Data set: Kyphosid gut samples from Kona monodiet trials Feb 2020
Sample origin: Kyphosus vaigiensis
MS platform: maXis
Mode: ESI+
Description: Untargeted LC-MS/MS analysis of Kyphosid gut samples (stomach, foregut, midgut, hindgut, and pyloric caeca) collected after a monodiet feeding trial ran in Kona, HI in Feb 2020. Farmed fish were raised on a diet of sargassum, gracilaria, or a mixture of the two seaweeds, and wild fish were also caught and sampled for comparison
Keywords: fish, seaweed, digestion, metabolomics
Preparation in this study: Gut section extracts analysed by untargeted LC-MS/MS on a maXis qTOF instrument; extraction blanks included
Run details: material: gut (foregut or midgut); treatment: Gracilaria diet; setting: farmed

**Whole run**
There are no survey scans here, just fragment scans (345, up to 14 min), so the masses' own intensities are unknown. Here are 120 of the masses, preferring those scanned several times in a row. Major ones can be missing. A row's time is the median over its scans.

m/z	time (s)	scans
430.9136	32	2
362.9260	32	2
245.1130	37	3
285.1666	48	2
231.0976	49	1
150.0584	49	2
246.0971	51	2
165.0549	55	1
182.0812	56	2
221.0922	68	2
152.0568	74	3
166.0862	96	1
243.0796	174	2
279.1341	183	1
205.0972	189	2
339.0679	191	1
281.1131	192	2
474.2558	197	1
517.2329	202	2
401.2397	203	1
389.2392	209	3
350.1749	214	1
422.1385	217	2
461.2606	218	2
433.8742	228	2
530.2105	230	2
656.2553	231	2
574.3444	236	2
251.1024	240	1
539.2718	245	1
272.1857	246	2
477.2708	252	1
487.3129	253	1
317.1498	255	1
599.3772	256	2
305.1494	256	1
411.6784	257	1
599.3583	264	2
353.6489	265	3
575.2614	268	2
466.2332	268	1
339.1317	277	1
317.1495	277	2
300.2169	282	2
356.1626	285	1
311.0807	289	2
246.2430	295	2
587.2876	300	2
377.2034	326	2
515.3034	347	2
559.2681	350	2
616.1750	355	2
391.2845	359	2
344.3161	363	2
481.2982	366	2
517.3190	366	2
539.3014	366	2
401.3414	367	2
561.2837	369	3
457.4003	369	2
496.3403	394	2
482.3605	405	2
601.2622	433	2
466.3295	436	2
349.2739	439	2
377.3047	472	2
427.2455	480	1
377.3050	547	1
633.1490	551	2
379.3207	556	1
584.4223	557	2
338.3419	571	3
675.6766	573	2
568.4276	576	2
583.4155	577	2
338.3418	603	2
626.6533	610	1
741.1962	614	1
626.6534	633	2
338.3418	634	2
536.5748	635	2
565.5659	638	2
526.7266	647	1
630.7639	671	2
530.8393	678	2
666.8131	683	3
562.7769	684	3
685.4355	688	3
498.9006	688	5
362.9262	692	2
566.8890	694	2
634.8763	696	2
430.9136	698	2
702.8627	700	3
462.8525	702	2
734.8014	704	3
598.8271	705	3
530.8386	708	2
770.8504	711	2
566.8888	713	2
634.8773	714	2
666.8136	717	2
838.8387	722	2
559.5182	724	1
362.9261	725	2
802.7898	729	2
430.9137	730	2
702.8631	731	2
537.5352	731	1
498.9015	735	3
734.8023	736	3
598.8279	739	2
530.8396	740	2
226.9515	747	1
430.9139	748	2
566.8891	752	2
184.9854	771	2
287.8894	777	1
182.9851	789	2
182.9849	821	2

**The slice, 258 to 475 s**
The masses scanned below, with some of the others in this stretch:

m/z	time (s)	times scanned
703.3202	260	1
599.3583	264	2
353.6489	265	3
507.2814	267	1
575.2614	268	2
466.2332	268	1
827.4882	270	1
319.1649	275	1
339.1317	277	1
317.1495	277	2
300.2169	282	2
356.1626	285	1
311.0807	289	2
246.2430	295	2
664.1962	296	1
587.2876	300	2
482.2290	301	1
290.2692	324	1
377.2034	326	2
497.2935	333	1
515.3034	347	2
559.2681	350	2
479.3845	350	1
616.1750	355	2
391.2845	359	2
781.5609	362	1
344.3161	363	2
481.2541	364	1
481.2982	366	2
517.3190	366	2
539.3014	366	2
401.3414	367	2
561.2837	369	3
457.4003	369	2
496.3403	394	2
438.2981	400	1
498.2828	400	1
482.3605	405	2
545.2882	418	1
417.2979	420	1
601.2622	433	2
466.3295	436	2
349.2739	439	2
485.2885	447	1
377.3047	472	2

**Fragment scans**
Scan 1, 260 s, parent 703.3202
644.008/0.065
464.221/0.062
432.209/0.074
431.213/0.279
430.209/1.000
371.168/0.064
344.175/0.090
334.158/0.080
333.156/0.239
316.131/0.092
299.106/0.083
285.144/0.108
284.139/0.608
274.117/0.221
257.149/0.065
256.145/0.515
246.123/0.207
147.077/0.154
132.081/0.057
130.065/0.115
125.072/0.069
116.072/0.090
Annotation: Assigned ions: 430.209 C21H28N5O5+, 316.131 C17H14N7+, 299.106 C17H11N6+, 256.145 C15H18N3O+, 147.077 C5H11N2O3+, 130.065 C9H8N+. Likely NC(=O)CCC(NC(=O)C(Cc1c[nH]c2ccccc12)NC(=O)C1CCCN1C(=O)C(Cc1c[nH]c2ccccc12)NC(=O)C(N)CO)C(=O)O or a close isomer (C35H42N8O8, [M+H]+). Likely class: Polypeptides.

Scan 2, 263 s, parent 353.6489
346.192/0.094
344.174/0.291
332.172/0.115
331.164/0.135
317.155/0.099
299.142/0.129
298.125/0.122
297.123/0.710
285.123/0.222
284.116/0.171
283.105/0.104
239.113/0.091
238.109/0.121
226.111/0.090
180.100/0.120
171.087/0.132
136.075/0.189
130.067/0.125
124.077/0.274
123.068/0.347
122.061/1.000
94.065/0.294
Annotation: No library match. No confident formula. Small ions: 122.061 C7H8NO+, 94.065 C6H8N+.

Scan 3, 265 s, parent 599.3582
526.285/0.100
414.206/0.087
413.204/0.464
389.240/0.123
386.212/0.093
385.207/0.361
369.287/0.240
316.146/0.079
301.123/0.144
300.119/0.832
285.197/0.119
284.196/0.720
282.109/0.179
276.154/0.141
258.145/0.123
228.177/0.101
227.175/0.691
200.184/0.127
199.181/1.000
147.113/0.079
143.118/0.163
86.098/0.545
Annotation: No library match. No confident formula. Small ions: 147.113 C6H15N2O2+, 143.118 C7H15N2O+.

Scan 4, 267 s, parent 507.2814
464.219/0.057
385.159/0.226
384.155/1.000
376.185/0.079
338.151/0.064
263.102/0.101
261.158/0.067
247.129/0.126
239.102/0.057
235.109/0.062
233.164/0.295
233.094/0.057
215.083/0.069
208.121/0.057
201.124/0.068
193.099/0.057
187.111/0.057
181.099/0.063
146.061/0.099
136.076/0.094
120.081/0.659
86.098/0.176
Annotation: Peaks explained: 247.129 C10H19N2O5+, 235.109 C12H15N2O3+, 201.124 C9H17N2O3+, 146.061 C9H8NO+, 136.076 C8H10NO+, 120.081 C8H10N+. Tentative composition C25H39N4O7+.

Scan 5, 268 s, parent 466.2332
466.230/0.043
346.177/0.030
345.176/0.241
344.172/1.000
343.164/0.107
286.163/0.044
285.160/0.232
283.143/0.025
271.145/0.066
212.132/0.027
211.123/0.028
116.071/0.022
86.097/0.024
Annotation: Tentative composition C26H32N3O5+. Possibly formed in the source.

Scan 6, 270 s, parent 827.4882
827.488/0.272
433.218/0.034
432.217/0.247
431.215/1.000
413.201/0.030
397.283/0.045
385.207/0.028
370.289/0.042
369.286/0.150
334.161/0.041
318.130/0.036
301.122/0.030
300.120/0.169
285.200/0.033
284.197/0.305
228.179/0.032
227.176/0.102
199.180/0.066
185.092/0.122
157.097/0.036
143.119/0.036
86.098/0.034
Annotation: Fragment formulas: 284.197 C14H26N3O3+, 227.176 C12H23N2O2+, 185.092 C8H13N2O3+. Tentative composition C38H67N8O12+.

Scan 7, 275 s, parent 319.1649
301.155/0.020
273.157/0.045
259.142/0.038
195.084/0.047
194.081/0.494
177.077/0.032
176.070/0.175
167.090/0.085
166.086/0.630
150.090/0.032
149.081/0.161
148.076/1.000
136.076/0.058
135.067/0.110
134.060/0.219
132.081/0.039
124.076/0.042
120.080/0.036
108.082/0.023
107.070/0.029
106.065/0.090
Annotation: Ion C17H23N2O4+, likely [M+H]+ of C17H22N2O4; structure open.

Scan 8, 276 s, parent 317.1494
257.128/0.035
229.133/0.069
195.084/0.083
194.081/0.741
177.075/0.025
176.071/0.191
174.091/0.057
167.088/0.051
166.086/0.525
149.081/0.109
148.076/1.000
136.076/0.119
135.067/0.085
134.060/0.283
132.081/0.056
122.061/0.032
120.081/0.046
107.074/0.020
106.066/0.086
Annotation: Assigned product ions: 194.081 C10H12NO3+, 176.071 C10H10NO2+, 166.086 C9H12NO2+, 148.076 C9H10NO+, 136.076 C8H10NO+, 134.060 C8H8NO+. Ion C17H21N2O4+, likely [M+H]+ of C17H20N2O4; structure open.
Ranked candidates for C17H20N2O4 [M+H]+: Cc1c(C=O)[nH]c(Cc2[nH]c(C=O)c(C)c2CCC(=O)O)c1C (in silico): 13% | Cc1c(C=O)[nH]c(Cc2[nH]c(C=O)c(CCC(=O)O)c2C)c1C (in silico): 3% | not listed: 84%

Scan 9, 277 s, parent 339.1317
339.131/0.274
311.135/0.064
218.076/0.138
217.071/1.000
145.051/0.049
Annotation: Elutes with scan 8, and the two masses fit one molecule, C17H20N2O4, as [M+H]+ there and [M+Na]+ here. So this ion is probably C17H20N2NaO4+.

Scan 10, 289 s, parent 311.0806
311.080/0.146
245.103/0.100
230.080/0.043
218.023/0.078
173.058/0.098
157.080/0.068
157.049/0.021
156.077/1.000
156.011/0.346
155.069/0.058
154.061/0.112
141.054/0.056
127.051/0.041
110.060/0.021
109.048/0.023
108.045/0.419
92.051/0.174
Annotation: [M+H]+ of C12H14N4O4S, probably Sulfadimethoxine, COc1cc(NS(=O)(=O)c2ccc(N)cc2)nc(OC)n1.
Ranked candidates for C12H14N4O4S [M+H]+: Sulfadimethoxine, COc1cc(NS(=O)(=O)c2ccc(N)cc2)nc(OC)n1: 79% | sulphamoprine, COc1cc(OC)nc(NS(=O)(=O)c2ccc(N)cc2)n1: 9% | Sulfadoxine, COc1ncnc(NS(=O)(=O)c2ccc(N)cc2)c1OC: 5% | not listed: 7%

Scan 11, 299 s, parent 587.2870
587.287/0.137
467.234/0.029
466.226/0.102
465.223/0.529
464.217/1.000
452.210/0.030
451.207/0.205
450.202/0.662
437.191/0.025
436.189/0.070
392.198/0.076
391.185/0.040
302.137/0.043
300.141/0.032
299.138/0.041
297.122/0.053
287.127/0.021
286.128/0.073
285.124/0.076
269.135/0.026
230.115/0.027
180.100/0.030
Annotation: Ion C33H39N4O6+, likely [M+H]+ of C33H38N4O6; structure open.

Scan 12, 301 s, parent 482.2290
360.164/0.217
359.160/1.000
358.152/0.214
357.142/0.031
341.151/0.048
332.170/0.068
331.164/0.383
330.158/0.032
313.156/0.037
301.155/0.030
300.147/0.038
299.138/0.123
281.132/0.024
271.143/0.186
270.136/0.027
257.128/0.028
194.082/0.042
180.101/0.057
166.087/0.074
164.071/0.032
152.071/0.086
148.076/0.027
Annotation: Assigned product ions: 359.160 C19H23N2O5+, 166.087 C9H12NO2+, 152.071 C8H10NO2+. Ion C26H32N3O6+, likely [M+H]+ of C26H31N3O6; structure open.

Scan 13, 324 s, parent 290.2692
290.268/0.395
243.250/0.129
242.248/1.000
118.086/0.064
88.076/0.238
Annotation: Assigned product ions: 242.248 C15H32NO+, 118.086 C5H12NO2+, 88.076 C4H10NO+. Tentative composition C16H36NO3+.
Ranked candidates for C16H36NO3 [M]+: dodecyl-hydroxy-bis(2-hydroxyethyl)azanium, CCCCCCCCCCCC[N+](O)(CCO)CCO: 43% | not listed: 57%

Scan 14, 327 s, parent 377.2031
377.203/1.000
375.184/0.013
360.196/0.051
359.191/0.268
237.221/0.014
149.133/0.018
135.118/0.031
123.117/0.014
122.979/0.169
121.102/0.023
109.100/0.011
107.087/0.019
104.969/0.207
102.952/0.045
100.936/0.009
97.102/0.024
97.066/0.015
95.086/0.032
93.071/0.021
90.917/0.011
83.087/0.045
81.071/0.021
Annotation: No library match. No confident formula. Small ions: 149.133 C11H17+, 135.118 C10H15+, 123.117 C9H15+, 121.102 C9H13+, 95.086 C7H11+.

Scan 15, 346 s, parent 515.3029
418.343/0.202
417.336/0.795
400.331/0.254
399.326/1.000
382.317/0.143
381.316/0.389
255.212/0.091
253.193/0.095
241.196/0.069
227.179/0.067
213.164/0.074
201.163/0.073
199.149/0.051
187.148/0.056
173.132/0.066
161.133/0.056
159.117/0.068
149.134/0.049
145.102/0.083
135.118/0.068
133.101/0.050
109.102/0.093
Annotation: Fragments: 255.212 C19H27+, 145.102 C11H13+, 109.102 C8H13+. Ion C27H47O7S+, likely [M+H]+ of C27H46O7S; structure open.

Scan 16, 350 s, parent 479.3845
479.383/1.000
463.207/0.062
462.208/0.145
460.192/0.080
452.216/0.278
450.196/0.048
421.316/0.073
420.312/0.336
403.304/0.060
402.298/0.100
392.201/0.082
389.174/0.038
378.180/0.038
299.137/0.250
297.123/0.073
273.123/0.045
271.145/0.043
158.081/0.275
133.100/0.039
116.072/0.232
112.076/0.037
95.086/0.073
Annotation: Tentative composition C28H51N2O4+. A better scan would help confirm this.

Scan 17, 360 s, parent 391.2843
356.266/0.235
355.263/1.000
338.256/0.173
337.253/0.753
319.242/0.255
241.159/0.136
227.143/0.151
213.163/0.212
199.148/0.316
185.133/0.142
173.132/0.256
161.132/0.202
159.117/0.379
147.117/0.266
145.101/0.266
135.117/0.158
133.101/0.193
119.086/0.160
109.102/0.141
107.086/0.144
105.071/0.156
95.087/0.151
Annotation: The ion is C24H39O4+.

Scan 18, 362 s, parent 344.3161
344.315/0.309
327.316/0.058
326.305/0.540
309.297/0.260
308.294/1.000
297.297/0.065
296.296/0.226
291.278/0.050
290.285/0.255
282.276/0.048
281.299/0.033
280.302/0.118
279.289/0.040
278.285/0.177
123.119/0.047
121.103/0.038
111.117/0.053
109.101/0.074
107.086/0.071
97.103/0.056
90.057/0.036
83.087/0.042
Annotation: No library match. No confident formula. Mass differences fit 3 H2O to 290.285, CH2O2 + H2O to 280.302. Small ions: 111.117 C8H15+, 109.101 C8H13+, 107.086 C8H11+.

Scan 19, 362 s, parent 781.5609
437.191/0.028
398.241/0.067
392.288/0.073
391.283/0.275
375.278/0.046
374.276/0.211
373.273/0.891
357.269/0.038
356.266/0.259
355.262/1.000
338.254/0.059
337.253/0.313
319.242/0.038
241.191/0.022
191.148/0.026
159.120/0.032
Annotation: Tentative composition C48H77O8+. This ion alone may not settle the call.

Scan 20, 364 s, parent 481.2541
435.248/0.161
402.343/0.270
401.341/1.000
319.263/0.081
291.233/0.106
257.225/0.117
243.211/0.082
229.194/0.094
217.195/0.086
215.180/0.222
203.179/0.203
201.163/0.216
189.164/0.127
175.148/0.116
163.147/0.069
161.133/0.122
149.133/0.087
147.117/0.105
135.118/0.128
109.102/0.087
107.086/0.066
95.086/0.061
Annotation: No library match. No confident formula. Small ions: 161.133 C12H17+, 149.133 C11H17+, 147.117 C11H15+, 135.118 C10H15+, 109.102 C8H13+.

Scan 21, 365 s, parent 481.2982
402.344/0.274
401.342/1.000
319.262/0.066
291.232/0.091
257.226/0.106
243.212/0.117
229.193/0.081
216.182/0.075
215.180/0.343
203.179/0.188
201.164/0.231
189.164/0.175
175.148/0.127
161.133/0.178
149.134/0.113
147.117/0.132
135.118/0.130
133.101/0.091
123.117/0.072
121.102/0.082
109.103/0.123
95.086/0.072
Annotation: Fragment formulas: 401.342 C27H45O2+, 215.180 C16H23+. Ion C27H45O5S+, likely [M+H-2H2O]+ of C27H48O7S; structure open. Likely class: Steroids and steroid derivatives.

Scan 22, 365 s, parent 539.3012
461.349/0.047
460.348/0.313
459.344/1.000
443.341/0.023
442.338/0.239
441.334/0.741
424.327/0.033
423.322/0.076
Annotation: The ion is C27H48NaO7S+. A better scan would help confirm this.

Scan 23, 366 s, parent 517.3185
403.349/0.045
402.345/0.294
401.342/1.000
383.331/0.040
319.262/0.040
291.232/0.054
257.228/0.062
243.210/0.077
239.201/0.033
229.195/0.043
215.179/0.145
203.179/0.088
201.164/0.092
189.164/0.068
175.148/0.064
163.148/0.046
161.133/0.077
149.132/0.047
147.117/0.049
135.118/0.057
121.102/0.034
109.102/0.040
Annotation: Elutes with scan 21, and the two masses fit one molecule, C27H48O7S, as [M+H-2H2O]+ there and [M+H]+ here. The ion is then C27H49O7S+.

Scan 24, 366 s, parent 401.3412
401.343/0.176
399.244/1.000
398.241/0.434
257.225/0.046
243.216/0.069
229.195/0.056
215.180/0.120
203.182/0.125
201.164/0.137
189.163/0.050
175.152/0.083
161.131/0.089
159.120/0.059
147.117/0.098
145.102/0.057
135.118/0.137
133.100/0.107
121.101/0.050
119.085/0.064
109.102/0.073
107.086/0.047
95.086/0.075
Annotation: The ion is C27H45O2+. A better scan would help confirm this. Much of the strong signal is not assigned to this ion.

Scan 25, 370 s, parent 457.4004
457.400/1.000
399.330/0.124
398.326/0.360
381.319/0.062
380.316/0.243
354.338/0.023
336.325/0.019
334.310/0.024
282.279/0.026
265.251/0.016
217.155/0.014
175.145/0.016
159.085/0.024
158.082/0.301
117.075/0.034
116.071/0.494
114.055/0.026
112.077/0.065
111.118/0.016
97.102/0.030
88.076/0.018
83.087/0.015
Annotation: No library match. No confident formula. Small ions: 158.082 C7H12NO3+, 116.071 C5H10NO2+, 114.055 C5H8NO2+, 112.077 C6H10NO+, 97.102 C7H13+.

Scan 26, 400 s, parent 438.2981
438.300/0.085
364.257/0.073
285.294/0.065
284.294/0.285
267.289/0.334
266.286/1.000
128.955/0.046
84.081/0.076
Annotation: Probably LPE O-16:1, C21H44NO6P, as [M+H]+. A better scan would help confirm this.

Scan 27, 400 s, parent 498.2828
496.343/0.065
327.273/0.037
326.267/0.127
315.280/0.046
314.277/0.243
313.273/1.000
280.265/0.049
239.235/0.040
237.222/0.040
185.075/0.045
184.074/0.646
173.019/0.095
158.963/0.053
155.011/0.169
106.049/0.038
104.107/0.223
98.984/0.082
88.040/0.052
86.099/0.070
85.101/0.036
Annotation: Fragments: 280.265 C18H34NO+, 184.074 C5H15NO4P+, 155.011 C3H8O5P+, 104.107 C5H14NO+, 98.984 H4O4P+, 88.040 C3H6NO2+. The ion is C22H45NO9P+.

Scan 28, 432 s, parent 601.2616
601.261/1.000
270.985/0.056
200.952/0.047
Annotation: Tentative composition C30H42NaO11+. A better scan would help confirm this.

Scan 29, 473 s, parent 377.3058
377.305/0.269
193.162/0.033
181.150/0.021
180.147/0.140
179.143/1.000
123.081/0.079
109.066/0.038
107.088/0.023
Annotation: Tentative composition C24H41O3+. A better scan would help confirm this.
Ranked candidates for C24H40O3 [M+H]+: CCCCCc1oc(C=CCCCCCCCCCCC(=O)O)c(C)c1C (in silico): 13% | not listed: 87%

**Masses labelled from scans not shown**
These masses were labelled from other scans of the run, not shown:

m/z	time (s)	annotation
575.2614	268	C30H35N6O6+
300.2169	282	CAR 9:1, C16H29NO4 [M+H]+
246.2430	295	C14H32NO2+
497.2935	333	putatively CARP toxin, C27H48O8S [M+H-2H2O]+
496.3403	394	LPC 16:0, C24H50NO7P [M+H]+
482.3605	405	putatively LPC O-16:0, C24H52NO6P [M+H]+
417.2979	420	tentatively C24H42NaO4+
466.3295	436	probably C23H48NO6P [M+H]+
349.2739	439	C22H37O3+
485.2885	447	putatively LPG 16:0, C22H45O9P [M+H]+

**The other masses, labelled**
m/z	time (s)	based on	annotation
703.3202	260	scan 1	likely NC(=O)CCC(NC(=O)C(Cc1c[nH]c2ccccc12)NC(=O)C1CCCN1C(=O)C(Cc1c[nH]c2ccccc12)NC(=O)C(N)CO)C(=O)O or an isomer, C35H42N8O8 [M+H]+
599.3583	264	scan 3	not assigned
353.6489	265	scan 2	not assigned
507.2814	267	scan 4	tentatively C25H39N4O7+
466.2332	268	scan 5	tentatively C26H32N3O5+
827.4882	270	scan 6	tentatively C38H67N8O12+
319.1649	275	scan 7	probably C17H22N2O4 [M+H]+
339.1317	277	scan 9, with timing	probably [M+Na]+ of the molecule that gives 317.1495 (C17H20N2O4)
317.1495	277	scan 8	probably C17H20N2O4 [M+H]+
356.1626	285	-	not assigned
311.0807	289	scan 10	likely Sulfadimethoxine, C12H14N4O4S [M+H]+, often an added standard
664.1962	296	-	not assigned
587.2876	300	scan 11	probably C33H38N4O6 [M+H]+
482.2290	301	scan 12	probably C26H31N3O6 [M+H]+
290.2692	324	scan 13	tentatively C16H36NO3+
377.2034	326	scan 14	not assigned
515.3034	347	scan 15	probably C27H46O7S [M+H]+
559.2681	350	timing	probably [M+2Na-H]+ of the molecule that gives 515.3034 (C27H46O7S)
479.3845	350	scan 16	tentatively C28H51N2O4+
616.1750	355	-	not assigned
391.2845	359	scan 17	C24H39O4+
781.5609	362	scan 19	tentatively C48H77O8+
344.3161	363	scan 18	not assigned
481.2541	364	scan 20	not assigned
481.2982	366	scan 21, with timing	probably [M+H-2H2O]+ of the molecule that gives 517.3190 (C27H48O7S)
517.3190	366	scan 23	probably C27H48O7S [M+H]+
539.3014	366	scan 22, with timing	probably [M+Na]+ of the molecule that gives 517.3190 (C27H48O7S)
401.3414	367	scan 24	probably C27H45O2+ (the spectrum may be mixed)
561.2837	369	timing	probably [M+2Na-H]+ of the molecule that gives 517.3190 (C27H48O7S)
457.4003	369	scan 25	not assigned
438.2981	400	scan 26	likely LPE O-16:1, C21H44NO6P [M+H]+
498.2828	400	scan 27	probably C22H45NO9P+
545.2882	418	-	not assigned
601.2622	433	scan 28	tentatively C30H42NaO11+
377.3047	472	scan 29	tentatively C24H41O3+

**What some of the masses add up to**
- At 277 s, 2 masses probably come from one molecule, C17H20N2O4: 317.1495 [M+H]+ and 339.1317 [M+Na]+.
- At 347 s, 2 masses probably come from one molecule, C27H46O7S: 515.3034 [M+H]+ and 559.2681 [M+2Na-H]+.
- At 366 s, 4 masses probably come from one molecule, C27H48O7S: 517.3190 [M+H]+, 539.3014 [M+Na]+, 481.2982 [M+H-2H2O]+ and 561.2837 [M+2Na-H]+.